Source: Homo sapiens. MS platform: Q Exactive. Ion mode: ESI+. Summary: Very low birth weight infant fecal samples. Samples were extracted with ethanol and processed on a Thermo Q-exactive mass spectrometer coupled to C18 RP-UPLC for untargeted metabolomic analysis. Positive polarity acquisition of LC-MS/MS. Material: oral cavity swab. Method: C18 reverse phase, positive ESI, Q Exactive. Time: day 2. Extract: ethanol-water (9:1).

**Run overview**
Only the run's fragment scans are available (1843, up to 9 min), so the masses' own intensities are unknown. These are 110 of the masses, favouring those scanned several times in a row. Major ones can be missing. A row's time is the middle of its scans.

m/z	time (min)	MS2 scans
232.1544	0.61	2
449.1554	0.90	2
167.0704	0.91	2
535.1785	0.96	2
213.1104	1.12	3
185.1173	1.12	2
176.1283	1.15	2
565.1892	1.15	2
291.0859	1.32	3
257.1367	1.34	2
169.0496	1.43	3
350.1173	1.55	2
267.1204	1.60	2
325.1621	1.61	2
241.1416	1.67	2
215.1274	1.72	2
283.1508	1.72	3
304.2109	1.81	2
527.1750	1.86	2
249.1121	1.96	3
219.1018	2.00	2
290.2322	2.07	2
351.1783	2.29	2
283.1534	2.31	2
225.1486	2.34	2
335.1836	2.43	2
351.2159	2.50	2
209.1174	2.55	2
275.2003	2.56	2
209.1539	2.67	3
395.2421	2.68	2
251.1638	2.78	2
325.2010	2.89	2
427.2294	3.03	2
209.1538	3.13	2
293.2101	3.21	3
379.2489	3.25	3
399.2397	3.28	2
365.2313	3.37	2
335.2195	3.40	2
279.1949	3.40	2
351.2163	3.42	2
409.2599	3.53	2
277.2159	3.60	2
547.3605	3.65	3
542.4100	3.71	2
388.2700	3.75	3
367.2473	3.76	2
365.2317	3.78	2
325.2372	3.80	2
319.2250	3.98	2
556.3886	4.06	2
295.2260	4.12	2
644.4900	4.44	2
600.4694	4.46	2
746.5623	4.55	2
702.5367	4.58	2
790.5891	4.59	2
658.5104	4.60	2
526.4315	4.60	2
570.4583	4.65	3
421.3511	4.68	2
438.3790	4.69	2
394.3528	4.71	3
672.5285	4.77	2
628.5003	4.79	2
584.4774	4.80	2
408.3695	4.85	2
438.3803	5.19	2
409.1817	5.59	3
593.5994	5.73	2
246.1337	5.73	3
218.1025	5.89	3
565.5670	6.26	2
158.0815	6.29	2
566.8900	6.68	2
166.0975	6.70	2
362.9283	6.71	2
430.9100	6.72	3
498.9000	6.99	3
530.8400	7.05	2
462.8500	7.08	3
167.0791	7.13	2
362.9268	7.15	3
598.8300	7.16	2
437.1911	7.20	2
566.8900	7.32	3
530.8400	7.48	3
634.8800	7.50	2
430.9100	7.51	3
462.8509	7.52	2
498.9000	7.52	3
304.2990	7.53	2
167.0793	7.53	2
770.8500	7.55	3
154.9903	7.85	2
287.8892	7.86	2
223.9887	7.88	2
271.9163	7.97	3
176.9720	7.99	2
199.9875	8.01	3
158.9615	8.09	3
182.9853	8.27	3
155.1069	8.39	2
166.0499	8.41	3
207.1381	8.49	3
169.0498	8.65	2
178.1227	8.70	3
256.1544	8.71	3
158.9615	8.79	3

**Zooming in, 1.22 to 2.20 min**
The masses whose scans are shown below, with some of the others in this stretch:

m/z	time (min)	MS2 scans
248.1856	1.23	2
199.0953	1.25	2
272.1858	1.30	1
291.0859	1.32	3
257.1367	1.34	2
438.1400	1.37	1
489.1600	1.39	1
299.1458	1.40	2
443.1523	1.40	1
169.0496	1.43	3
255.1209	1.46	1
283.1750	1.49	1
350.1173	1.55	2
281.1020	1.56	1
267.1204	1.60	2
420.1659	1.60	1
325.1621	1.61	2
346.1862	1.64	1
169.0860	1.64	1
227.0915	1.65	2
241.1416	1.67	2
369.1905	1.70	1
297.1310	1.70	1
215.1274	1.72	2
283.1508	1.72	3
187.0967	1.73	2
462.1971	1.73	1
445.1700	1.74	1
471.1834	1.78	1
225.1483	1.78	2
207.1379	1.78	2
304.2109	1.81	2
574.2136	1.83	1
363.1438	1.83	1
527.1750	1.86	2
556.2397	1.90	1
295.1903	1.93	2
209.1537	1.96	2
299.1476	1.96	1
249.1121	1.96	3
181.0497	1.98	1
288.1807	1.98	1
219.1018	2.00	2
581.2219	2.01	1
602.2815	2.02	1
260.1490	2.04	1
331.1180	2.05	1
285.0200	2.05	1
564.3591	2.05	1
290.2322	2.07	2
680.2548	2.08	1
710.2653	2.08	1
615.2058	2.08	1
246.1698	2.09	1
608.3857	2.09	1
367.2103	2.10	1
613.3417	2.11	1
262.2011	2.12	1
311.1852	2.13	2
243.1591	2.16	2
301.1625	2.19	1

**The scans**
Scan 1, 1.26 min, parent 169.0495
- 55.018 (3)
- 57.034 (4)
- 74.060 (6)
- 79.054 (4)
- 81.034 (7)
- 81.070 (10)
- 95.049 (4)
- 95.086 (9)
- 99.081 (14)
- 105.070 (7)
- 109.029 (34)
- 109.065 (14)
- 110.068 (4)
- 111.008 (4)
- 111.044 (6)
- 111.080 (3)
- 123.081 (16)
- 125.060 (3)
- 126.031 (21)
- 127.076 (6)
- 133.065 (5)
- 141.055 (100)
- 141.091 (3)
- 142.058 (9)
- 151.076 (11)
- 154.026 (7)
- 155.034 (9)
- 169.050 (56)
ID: Ion C8H9O4+, likely [M+H]+ of C8H8O4; structure open.
Peak assignments: 79.054: C6H7+ loss of C2H2O4 | 81.034: C5H5O+ loss of C3H4O3 | 81.070: C6H9+ loss of C2O4 | 109.029: C6H5O2+ loss of C2H4O2 | 111.044: C6H7O2+ loss of C2H2O2 | 126.031: C6H6O3+• | 141.055: C7H9O3+ loss of CO | 155.034: C7H7O4+ loss of CH2 | 169.050: C8H9O4+ precursor
Structure candidates for C8H8O4 [M+H]+, most likely first: (2-hydroxy-4-methoxyphenyl) formate, COc1ccc(OC=O)c(O)c1 0.10 | 2,6-Dimethoxyquinone, COC1=CC(=O)C=C(OC)C1=O 0.06 | not listed 0.84

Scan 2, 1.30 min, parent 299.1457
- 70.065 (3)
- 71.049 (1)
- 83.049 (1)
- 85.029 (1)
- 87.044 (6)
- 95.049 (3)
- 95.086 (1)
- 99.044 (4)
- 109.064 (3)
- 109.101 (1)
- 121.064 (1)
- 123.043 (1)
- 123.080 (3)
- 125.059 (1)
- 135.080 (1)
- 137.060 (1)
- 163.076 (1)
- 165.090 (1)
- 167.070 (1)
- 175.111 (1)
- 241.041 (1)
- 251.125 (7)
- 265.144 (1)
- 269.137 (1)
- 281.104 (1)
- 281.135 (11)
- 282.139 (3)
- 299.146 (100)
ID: Neutral losses: H2O to 281.135. Low-mass fragments fit 109.101 C8H13+, 95.086 C7H11+, 87.044 C4H7O2+, 85.029 C4H5O2+, 71.049 C4H7O+, 70.065 C4H8N+. Possible markers: 70.065 (proline immonium). Tentative formulas, best first: C10H23N2O8+ 0.14. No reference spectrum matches.

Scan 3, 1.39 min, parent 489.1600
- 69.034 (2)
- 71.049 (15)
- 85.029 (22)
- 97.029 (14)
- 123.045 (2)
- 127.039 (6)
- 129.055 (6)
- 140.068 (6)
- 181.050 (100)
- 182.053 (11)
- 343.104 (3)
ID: The ion is C21H29O13+.
Peak assignments: 71.049: C4H7O+ | 85.029: C4H5O2+ | 97.029: C5H5O2+ | 127.039: C6H7O3+ | 129.055: C6H9O3+ | 181.050: C9H9O4+

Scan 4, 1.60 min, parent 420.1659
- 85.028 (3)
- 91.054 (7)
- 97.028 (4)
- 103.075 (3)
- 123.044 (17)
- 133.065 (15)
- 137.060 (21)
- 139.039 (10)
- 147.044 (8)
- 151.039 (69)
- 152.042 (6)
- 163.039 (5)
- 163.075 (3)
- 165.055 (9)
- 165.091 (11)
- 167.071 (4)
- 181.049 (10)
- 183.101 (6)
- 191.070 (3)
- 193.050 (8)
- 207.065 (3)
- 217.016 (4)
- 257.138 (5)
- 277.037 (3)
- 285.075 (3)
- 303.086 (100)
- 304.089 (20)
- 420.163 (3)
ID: The ion is C21H26NO8+. Class: Flavonoids.
Peak assignments: 91.054: C7H7+ | 97.028: C5H5O2+ | 123.044: C7H7O2+ | 133.065: C9H9O+ | 137.060: C8H9O2+ | 139.039: C7H7O3+ | 147.044: C9H7O2+ | 151.039: C8H7O3+ | 163.039: C9H7O3+ | 165.055: C9H9O3+ | 165.091: C10H13O2+ | 181.049: C9H9O4+ | 183.101: C10H15O3+ | 193.050: C10H9O4+ | 257.138: C13H21O5+ loss of C8H5NO3 | 303.086: C16H15O6+ loss of C5H11NO2 | 420.163: C21H26NO8+ precursor

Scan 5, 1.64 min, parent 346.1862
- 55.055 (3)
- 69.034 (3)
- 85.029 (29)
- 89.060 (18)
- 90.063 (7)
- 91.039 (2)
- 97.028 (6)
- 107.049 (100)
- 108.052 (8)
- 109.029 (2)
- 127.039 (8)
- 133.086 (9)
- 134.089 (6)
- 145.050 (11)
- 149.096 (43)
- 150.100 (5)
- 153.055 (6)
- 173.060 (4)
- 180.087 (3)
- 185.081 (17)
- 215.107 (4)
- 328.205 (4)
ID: Tentatively Rhododendrin, CC(CCc1ccc(O)cc1)OC1OC(CO)C(O)C(O)C1O or a related isomer (C16H24O7, [M+NH4]+). Class: Fatty Acyls.
Peak assignments: 85.029: C4H5O2+ | 89.060: C4H9O2+ | 97.028: C5H5O2+ | 107.049: C7H7O+ | 127.039: C6H7O3+ | 133.086: C6H13O3+ | 145.050: C6H9O4+ | 149.096: C10H13O+ loss of C6H15NO6 | 153.055: C8H9O3+ loss of C8H19NO4 | 173.060: C11H9O2+ | 185.081: C9H13O4+ loss of C7H15NO3

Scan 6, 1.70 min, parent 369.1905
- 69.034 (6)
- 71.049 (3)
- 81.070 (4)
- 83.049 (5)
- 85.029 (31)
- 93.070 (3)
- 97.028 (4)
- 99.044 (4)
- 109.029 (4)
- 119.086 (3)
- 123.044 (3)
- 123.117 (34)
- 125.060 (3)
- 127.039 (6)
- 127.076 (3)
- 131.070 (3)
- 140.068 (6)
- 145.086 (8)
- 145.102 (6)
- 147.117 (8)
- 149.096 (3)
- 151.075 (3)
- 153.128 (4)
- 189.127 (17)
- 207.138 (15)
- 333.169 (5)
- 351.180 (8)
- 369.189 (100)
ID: The ion is C19H29O7+.
Peak assignments: 69.034: C4H5O+ | 71.049: C4H7O+ | 81.070: C6H9+ | 83.049: C5H7O+ | 85.029: C4H5O2+ | 93.070: C7H9+ | 97.028: C5H5O2+ | 99.044: C5H7O2+ | 109.029: C6H5O2+ | 119.086: C9H11+ | 123.044: C7H7O2+ | 123.117: C9H15+ | 125.060: C7H9O2+ | 127.039: C6H7O3+ | 127.076: C7H11O2+ | 131.070: C6H11O3+ | 145.086: C7H13O3+ | 145.102: C11H13+ | 147.117: C11H15+ | 149.096: C10H13O+ | 151.075: C9H11O2+ | 153.128: C10H17O+ | 189.127: C13H17O+ loss of C6H12O6 | 207.138: C13H19O2+ loss of C6H10O5 | 333.169: C19H25O5+ loss of 2 H2O | 351.180: C19H27O6+ loss of H2O | 369.189: C19H29O7+ precursor

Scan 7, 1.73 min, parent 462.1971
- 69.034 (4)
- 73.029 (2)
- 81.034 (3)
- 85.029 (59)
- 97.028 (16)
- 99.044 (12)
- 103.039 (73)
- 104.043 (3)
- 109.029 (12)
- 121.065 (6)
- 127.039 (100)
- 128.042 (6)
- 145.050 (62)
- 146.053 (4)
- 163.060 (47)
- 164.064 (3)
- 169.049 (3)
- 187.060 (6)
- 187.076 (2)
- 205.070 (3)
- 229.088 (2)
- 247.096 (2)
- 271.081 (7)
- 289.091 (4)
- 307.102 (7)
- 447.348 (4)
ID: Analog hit: 2-(hydroxymethyl)-6-[[3,4,5-trihydroxy-6-(4-prop-2-enylphenoxy)oxan-2-yl]methoxy]oxane-3,4,5-triol | C=CCc1ccc(OC2OC(COC3OC(CO)C(O)C(O)C3O)C(O)C(O)C2O)cc1 | [M+NH4]+ | delta -14.0157 | -CH2. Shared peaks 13, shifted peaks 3. Ion C20H32NO11+, neutral C20H28O11. The formula is firmer than the structure.
Peak assignments: 73.029: C3H5O2+ | 81.034: C5H5O+ | 85.029: C4H5O2+ | 97.028: C5H5O2+ | 99.044: C5H7O2+ | 103.039: C4H7O3+ | 109.029: C6H5O2+ | 121.065: C8H9O+ | 127.039: C6H7O3+ | 145.050: C6H9O4+ | 163.060: C6H11O5+ | 187.076: C12H11O2+

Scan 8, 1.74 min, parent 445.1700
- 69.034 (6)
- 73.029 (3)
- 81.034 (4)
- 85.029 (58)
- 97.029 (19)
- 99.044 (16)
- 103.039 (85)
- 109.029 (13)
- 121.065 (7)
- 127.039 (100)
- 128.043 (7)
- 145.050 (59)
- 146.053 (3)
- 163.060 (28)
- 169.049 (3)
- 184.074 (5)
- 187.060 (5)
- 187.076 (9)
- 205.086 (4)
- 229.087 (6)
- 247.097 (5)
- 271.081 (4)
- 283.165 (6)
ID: Elutes with scan 7, and together they fit one molecule, C20H28O11, as [M+NH4]+ there and [M+H]+ here. That would make the ion C20H29O11+.
Peak assignments: 69.034: C4H5O+ | 85.029: C4H5O2+ | 97.029: C5H5O2+ | 99.044: C5H7O2+ | 103.039: C4H7O3+ | 109.029: C6H5O2+ | 121.065: C8H9O+ | 127.039: C6H7O3+ | 145.050: C6H9O4+ | 163.060: C6H11O5+ | 187.060: C8H11O5+ | 187.076: C12H11O2+ | 229.087: C14H13O3+ | 247.097: C14H15O4+ loss of C6H14O7 | 271.081: C12H15O7+ loss of C8H14O4
Structure candidates for C20H28O11 [M+H]+, most likely first: CC(O)(CC(=O)O)CC(=O)OCC1OC(OCCc2ccc(O)cc2)C(O)C(O)C1O (in silico) 0.21 | CC(O)(CC(=O)O)CC(=O)OCC1OC(Oc2ccc(CCO)cc2)C(O)C(O)C1O 0.04 | not listed 0.75

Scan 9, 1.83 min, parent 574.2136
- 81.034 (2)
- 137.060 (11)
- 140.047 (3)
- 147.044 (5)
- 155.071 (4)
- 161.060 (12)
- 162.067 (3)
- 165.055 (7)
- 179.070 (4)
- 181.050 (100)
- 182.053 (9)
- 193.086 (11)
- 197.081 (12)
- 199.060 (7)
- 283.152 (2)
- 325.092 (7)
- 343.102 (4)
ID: Ion C25H36NO14+, likely [M+NH4]+ of C25H32O14; structure open. Class: Tannins.
Peak assignments: 137.060: C8H9O2+ | 147.044: C9H7O2+ | 155.071: C8H11O3+ | 161.060: C10H9O2+ | 165.055: C9H9O3+ | 181.050: C9H9O4+ | 193.086: C11H13O3+ | 197.081: C10H13O4+ | 199.060: C9H11O5+ | 325.092: C15H17O8+ | 343.102: C15H19O9+

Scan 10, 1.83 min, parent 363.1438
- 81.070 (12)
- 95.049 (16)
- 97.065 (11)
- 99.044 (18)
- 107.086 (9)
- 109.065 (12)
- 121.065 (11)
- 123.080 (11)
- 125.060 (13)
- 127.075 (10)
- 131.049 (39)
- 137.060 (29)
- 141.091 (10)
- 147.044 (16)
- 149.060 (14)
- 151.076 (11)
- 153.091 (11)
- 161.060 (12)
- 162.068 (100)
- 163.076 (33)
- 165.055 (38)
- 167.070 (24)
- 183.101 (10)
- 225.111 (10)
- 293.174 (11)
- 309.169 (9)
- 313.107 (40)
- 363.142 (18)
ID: The ion is C19H23O7+.
Peak assignments: 81.070: C6H9+ | 95.049: C6H7O+ | 97.065: C6H9O+ | 99.044: C5H7O2+ | 107.086: C8H11+ | 109.065: C7H9O+ | 121.065: C8H9O+ | 125.060: C7H9O2+ | 127.075: C7H11O2+ | 131.049: C9H7O+ | 137.060: C8H9O2+ | 141.091: C8H13O2+ | 147.044: C9H7O2+ | 149.060: C9H9O2+ | 151.076: C9H11O2+ | 153.091: C9H13O2+ | 161.060: C10H9O2+ | 162.068: C10H10O2+• | 163.076: C10H11O2+ | 165.055: C9H9O3+ loss of C10H14O4 | 167.070: C9H11O3+ loss of C10H12O4 | 183.101: C10H15O3+ loss of C9H8O4 | 225.111: C12H17O4+ loss of C7H6O3 | 313.107: C18H17O5+ | 363.142: C19H23O7+ precursor

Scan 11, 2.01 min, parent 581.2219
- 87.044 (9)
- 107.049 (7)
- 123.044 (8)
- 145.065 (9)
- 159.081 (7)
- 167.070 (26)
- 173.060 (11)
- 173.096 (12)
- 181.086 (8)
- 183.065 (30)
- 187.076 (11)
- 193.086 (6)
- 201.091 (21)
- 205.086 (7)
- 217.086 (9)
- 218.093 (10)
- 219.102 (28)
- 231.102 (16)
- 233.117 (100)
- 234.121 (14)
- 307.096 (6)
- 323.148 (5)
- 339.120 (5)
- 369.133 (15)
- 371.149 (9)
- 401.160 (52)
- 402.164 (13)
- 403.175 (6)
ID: The ion is C28H37O13+.
Peak assignments: 87.044: C4H7O2+ | 107.049: C7H7O+ | 123.044: C7H7O2+ | 145.065: C10H9O+ | 159.081: C11H11O+ | 167.070: C9H11O3+ | 173.060: C11H9O2+ | 173.096: C12H13O+ | 181.086: C10H13O3+ | 183.065: C9H11O4+ | 187.076: C12H11O2+ | 193.086: C11H13O3+ | 201.091: C13H13O2+ | 205.086: C12H13O3+ | 217.086: C13H13O3+ | 219.102: C13H15O3+ | 231.102: C14H15O3+ | 233.117: C14H17O3+ | 307.096: C19H15O4+ | 323.148: C17H23O6+ | 369.133: C21H21O6+ | 371.149: C21H23O6+ | 401.160: C22H25O7+ loss of C6H12O6 | 403.175: C22H27O7+ loss of C6H10O6

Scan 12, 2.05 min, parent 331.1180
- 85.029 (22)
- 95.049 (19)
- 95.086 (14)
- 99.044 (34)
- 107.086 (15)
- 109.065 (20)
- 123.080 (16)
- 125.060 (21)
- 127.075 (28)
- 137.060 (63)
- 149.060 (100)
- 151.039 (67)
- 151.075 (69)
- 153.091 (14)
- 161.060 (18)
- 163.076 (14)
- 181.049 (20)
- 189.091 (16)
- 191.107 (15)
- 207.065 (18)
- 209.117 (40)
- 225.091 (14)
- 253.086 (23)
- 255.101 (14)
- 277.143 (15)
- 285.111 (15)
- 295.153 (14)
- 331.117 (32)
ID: Ion C18H19O6+, likely [M+H]+ of C18H18O6; structure open.
Peak assignments: 85.029: C4H5O2+ | 95.049: C6H7O+ | 95.086: C7H11+ | 99.044: C5H7O2+ | 107.086: C8H11+ | 109.065: C7H9O+ | 125.060: C7H9O2+ | 127.075: C7H11O2+ | 137.060: C8H9O2+ loss of C10H10O4 | 149.060: C9H9O2+ loss of C9H10O4 | 151.039: C8H7O3+ loss of C10H12O3 | 151.075: C9H11O2+ loss of C9H8O4 | 153.091: C9H13O2+ loss of C9H6O4 | 161.060: C10H9O2+ loss of C8H10O4 | 163.076: C10H11O2+ loss of C8H8O4 | 181.049: C9H9O4+ loss of C9H10O2 | 189.091: C12H13O2+ loss of C6H6O4 | 191.107: C12H15O2+ loss of C6H4O4 | 207.065: C11H11O4+ loss of C7H8O2 | 225.091: C15H13O2+ loss of C3H6O4 | 253.086: C16H13O3+ loss of C2H6O3 | 255.101: C16H15O3+ loss of C2H4O3 | 285.111: C17H17O4+ loss of CH2O2 | 331.117: C18H19O6+ precursor
Structure candidates for C18H18O6 [M+H]+, most likely first: COc1ccc(C2COc3c(C)c(O)c(C)c(O)c3C2=O)c(O)c1 0.06 | COc1ccc2c(c1)OCC(c1ccc(OC)c(OC)c1O)C2=O 0.04 | not listed 0.90

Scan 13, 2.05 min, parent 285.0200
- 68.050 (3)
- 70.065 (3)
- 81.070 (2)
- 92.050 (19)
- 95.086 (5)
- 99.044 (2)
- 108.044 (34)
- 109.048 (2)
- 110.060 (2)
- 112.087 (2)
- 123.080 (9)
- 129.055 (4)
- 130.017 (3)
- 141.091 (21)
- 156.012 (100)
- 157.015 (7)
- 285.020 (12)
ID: Level 3: C10H9ClN4O2S | [M+H]+ | Sulfachloropyridazine or isomer | c1cc(N)ccc1S(=O)(=O)Nc1ccc(Cl)nn1 The isomer Sulfaclozine (Nc1ccc(S(=O)(=O)Nc2cncc(Cl)n2)cc1) fits about as well. Belongs to Benzenoids > Benzene and substituted derivatives.
Peak assignments: 68.050: C4H6N+ | 92.050: C6H6N+ loss of C4H4ClN3O2S | 108.044: C6H6NO+ loss of C4H4ClN3OS | 110.060: C6H8NO+ loss of C4H2ClN3OS | 130.017: C4H5ClN3+ loss of C6H5NO2S | 156.012: C6H6NO2S+ loss of C4H4ClN3 | 285.020: C10H10ClN4O2S+ precursor

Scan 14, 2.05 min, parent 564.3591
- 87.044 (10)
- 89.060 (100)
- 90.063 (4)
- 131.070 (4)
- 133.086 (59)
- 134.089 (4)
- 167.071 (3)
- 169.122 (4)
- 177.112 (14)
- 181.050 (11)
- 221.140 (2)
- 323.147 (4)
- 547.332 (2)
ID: Level 3: C24H50O13 | [M+NH4]+ | dodecaethylene glycol or isomer | OCCOCCOCCOCCOCCOCCOCCOCCOCCOCCOCCOCCO. (Organic oxygen compounds > Organooxygen compounds).
Peak assignments: 87.044: C4H7O2+ | 89.060: C4H9O2+ | 131.070: C6H11O3+ | 133.086: C6H13O3+ | 177.112: C8H17O4+ | 221.140: C10H21O5+ | 547.332: C24H51O13+ loss of NH3

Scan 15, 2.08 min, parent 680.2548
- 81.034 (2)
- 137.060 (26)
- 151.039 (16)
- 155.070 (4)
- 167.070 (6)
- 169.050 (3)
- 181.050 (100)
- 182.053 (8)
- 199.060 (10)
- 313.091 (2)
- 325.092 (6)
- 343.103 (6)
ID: Ion C32H42NO15+, likely [M+NH4]+ of C32H38O15; structure open.
Peak assignments: 137.060: C8H9O2+ | 151.039: C8H7O3+ | 167.070: C9H11O3+ | 181.050: C9H9O4+ | 199.060: C9H11O5+ | 325.092: C15H17O8+ | 343.103: C15H19O9+

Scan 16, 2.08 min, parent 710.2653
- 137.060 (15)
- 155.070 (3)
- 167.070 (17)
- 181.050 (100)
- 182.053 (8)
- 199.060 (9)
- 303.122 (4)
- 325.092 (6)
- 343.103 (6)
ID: Ion C33H44NO16+, likely [M+NH4]+ of C33H40O16; structure open. Class: Tannins.
Peak assignments: 137.060: C8H9O2+ | 167.070: C9H11O3+ | 181.050: C9H9O4+ | 199.060: C9H11O5+ | 325.092: C15H17O8+ | 343.103: C15H19O9+

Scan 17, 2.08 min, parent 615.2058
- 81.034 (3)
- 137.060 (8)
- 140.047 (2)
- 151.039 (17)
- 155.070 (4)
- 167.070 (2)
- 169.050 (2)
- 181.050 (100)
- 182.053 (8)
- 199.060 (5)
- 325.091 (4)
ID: The ion is C31H35O13+. Class: Tannins.
Peak assignments: 137.060: C8H9O2+ | 151.039: C8H7O3+ | 181.050: C9H9O4+ | 199.060: C9H11O5+ | 325.091: C15H17O8+

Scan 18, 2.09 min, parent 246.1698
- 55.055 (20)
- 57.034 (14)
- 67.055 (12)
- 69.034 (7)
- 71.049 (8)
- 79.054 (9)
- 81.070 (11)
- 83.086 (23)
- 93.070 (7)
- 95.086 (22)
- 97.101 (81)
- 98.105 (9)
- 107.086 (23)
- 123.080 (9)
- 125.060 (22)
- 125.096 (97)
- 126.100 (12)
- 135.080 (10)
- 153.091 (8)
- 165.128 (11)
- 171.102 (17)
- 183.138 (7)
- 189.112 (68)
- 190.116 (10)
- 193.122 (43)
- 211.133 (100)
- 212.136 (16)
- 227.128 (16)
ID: Ion C12H24NO4+, likely [M+NH4]+ of C12H20O4; structure open.
Peak assignments: 55.055: C4H7+ loss of C8H17NO4 | 57.034: C3H5O+ loss of C9H19NO3 | 67.055: C5H7+ loss of C7H17NO4 | 69.034: C4H5O+ loss of C8H19NO3 | 71.049: C4H7O+ loss of C8H17NO3 | 79.054: C6H7+ | 81.070: C6H9+ loss of C6H15NO4 | 83.086: C6H11+ loss of C6H13NO4 | 93.070: C7H9+ | 95.086: C7H11+ loss of C5H13NO4 | 97.101: C7H13+ loss of C5H11NO4 | 107.086: C8H11+ | 125.060: C7H9O2+ | 125.096: C8H13O+ loss of C4H11NO3 | 135.080: C9H11O+ | 153.091: C9H13O2+ | 165.128: C11H17O+ | 171.102: C9H15O3+ loss of C3H9NO | 183.138: C11H19O2+ loss of CH5NO2 | 189.112: C9H17O4+ loss of C3H7N | 193.122: C12H17O2+ loss of 2 H2O + NH3 | 211.133: C12H19O3+ loss of H2O + NH3

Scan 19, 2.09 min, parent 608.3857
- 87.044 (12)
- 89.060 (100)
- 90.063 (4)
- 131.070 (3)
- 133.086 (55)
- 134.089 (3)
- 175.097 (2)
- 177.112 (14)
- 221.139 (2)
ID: Formula C26H54O14, ion [M+NH4]+. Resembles HO-PEG13-OH (OCCOCCOCCOCCOCCOCCOCCOCCOCCOCCOCCOCCOCCO) but not peak for peak; possibly an isomer.
Peak assignments: 87.044: C4H7O2+ | 89.060: C4H9O2+ | 133.086: C6H13O3+ | 177.112: C8H17O4+ | 221.139: C10H21O5+

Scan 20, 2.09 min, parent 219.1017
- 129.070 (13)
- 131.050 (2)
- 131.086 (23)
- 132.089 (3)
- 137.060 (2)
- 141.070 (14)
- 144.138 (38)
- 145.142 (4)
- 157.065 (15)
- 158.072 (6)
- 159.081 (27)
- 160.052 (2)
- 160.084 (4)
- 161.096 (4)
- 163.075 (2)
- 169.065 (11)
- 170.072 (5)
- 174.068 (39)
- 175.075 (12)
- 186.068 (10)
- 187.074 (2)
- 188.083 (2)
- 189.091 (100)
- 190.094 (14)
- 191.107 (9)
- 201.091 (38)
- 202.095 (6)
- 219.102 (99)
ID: The ion is C13H15O3+.
Peak assignments: 129.070: C10H9+ loss of C3H6O3 | 131.086: C10H11+ loss of C3H4O3 | 141.070: C11H9+ loss of C2H6O3 | 157.065: C11H9O+ loss of C2H6O2 | 159.081: C11H11O+ loss of C2H4O2 | 169.065: C12H9O+ | 174.068: C11H10O2+• | 175.075: C11H11O2+ loss of C2H4O | 186.068: C12H10O2+• | 189.091: C12H13O2+ loss of CH2O | 191.107: C12H15O2+ loss of CO | 201.091: C13H13O2+ loss of H2O | 219.102: C13H15O3+ precursor
Structure candidates for C13H16O4 [M+H-H2O]+, most likely first: COc1cc(C2OCC3COCC32)ccc1O 0.07 | COc1cc(C23COCC2COC3)ccc1O 0.03 | not listed 0.90

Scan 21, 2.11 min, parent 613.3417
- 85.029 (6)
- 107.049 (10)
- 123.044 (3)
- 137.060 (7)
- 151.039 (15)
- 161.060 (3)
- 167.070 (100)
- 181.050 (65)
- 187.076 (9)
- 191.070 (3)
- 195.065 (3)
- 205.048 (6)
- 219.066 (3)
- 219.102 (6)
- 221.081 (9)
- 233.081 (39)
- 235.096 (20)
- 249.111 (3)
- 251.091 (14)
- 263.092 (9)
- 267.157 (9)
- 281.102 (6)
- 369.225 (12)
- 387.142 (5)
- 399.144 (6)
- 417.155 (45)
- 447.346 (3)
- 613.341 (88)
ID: Elutes with scan 19, and together they fit one molecule, C26H54O14, as [M+NH4]+ there and [M+Na]+ here. Likely HO-PEG13-OH, OCCOCCOCCOCCOCCOCCOCCOCCOCCOCCOCCOCCOCCO (C26H54O14, [M+Na]+). Class: Organooxygen compounds. This ion alone may not settle the call.
Peak assignments: 85.029: C4H5O2+ | 107.049: C7H7O+ | 137.060: C8H9O2+ | 151.039: C8H7O3+ | 167.070: C9H11O3+ | 181.050: C9H9O4+ | 187.076: C12H11O2+ | 219.102: C13H15O3+ | 221.081: C12H13O4+ | 233.081: C13H13O4+ | 235.096: C13H15O4+ | 251.091: C13H15O5+ | 263.092: C14H15O5+ | 281.102: C14H17O6+ | 613.341: C26H54NaO14+ precursor

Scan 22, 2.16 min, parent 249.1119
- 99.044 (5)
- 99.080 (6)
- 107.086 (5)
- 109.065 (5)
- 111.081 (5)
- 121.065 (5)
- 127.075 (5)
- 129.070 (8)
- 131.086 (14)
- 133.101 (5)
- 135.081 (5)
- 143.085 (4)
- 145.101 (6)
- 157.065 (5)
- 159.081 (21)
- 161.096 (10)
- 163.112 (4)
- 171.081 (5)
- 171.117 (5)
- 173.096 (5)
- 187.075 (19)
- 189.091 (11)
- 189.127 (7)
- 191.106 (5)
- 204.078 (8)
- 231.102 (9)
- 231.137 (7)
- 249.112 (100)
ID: The ion is C14H17O4+.
Peak assignments: 99.044: C5H7O2+ loss of C9H10O2 | 99.080: C6H11O+ loss of C8H6O3 | 107.086: C8H11+ loss of C6H6O4 | 109.065: C7H9O+ loss of C7H8O3 | 111.081: C7H11O+ loss of C7H6O3 | 121.065: C8H9O+ loss of C6H8O3 | 127.075: C7H11O2+ loss of C7H6O2 | 129.070: C10H9+ loss of C4H8O4 | 131.086: C10H11+ loss of C4H6O4 | 133.101: C10H13+ loss of C4H4O4 | 135.081: C9H11O+ loss of C5H6O3 | 143.085: C11H11+ loss of C3H6O4 | 145.101: C11H13+ loss of C3H4O4 | 157.065: C11H9O+ loss of C3H8O3 | 159.081: C11H11O+ loss of C3H6O3 | 161.096: C11H13O+ loss of C3H4O3 | 163.112: C11H15O+ loss of C3H2O3 | 171.081: C12H11O+ loss of C2H6O3 | 171.117: C13H15+ loss of CH2O4 | 173.096: C12H13O+ loss of C2H4O3 | 187.075: C12H11O2+ loss of C2H6O2 | 189.091: C12H13O2+ loss of C2H4O2 | 191.106: C12H15O2+ loss of C2H2O2 | 204.078: C12H12O3+• | 231.102: C14H15O3+ loss of H2O | 249.112: C14H17O4+ precursor

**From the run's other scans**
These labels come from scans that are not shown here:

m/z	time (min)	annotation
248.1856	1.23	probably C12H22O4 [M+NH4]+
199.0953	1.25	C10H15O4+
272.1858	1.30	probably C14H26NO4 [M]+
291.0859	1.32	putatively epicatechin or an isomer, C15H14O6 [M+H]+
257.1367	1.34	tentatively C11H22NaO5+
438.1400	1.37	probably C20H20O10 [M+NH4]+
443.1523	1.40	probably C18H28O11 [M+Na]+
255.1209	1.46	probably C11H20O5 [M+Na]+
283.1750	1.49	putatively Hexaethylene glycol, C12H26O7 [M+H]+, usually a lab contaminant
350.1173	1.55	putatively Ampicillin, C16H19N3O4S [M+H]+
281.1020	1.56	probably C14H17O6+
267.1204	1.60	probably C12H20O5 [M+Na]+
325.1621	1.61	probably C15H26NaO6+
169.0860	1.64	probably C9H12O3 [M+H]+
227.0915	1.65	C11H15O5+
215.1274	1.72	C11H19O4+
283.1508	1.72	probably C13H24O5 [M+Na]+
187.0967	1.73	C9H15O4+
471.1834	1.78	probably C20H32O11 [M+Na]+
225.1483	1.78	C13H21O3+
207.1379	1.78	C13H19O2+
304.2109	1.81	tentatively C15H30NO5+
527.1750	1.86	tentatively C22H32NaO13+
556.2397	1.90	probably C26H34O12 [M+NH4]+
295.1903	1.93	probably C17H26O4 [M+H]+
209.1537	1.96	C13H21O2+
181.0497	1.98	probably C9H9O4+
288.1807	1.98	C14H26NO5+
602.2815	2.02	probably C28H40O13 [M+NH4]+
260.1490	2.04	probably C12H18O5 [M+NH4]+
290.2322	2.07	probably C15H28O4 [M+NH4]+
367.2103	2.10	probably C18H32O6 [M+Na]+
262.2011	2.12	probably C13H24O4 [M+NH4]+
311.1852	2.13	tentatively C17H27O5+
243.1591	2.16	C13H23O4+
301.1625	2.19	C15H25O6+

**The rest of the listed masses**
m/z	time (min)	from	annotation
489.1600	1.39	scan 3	C21H29O13+
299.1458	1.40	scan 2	unknown
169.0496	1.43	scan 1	probably C8H8O4 [M+H]+
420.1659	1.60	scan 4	C21H26NO8+
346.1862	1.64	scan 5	tentatively Rhododendrin or an isomer, C16H24O7 [M+NH4]+
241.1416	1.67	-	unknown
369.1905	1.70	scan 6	C19H29O7+
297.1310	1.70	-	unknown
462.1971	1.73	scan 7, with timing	probably [M+NH4]+ of the molecule that gives 445.1700 (C20H28O11)
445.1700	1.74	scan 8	probably C20H28O11 [M+H]+
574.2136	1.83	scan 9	probably C25H32O14 [M+NH4]+
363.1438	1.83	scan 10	C19H23O7+
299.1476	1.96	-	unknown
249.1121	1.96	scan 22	C14H17O4+
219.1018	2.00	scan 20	C13H15O3+
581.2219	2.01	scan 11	C28H37O13+
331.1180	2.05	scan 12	probably C18H18O6 [M+H]+
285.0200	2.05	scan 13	tentatively Sulfachloropyridazine or an isomer, C10H9ClN4O2S [M+H]+, often an added standard
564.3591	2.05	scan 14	tentatively dodecaethylene glycol or an isomer, C24H50O13 [M+NH4]+, usually a lab contaminant
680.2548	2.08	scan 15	probably C32H38O15 [M+NH4]+
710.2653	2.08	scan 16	probably C33H40O16 [M+NH4]+
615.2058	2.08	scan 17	C31H35O13+
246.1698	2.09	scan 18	probably C12H20O4 [M+NH4]+
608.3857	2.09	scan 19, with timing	probably [M+NH4]+ of the molecule that gives 613.3417 (likely HO-PEG13-OH), usually a lab contaminant
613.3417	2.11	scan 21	likely HO-PEG13-OH, C26H54O14 [M+Na]+, usually a lab contaminant

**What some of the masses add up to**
- At 1.74 min, 2 masses probably come from one molecule, C20H28O11: 445.1700 [M+H]+ and 462.1971 [M+NH4]+.
- At 2.11 min, 2 masses probably come from one molecule, likely HO-PEG13-OH (C26H54O14), usually a lab contaminant: 613.3417 [M+Na]+ and 608.3857 [M+NH4]+.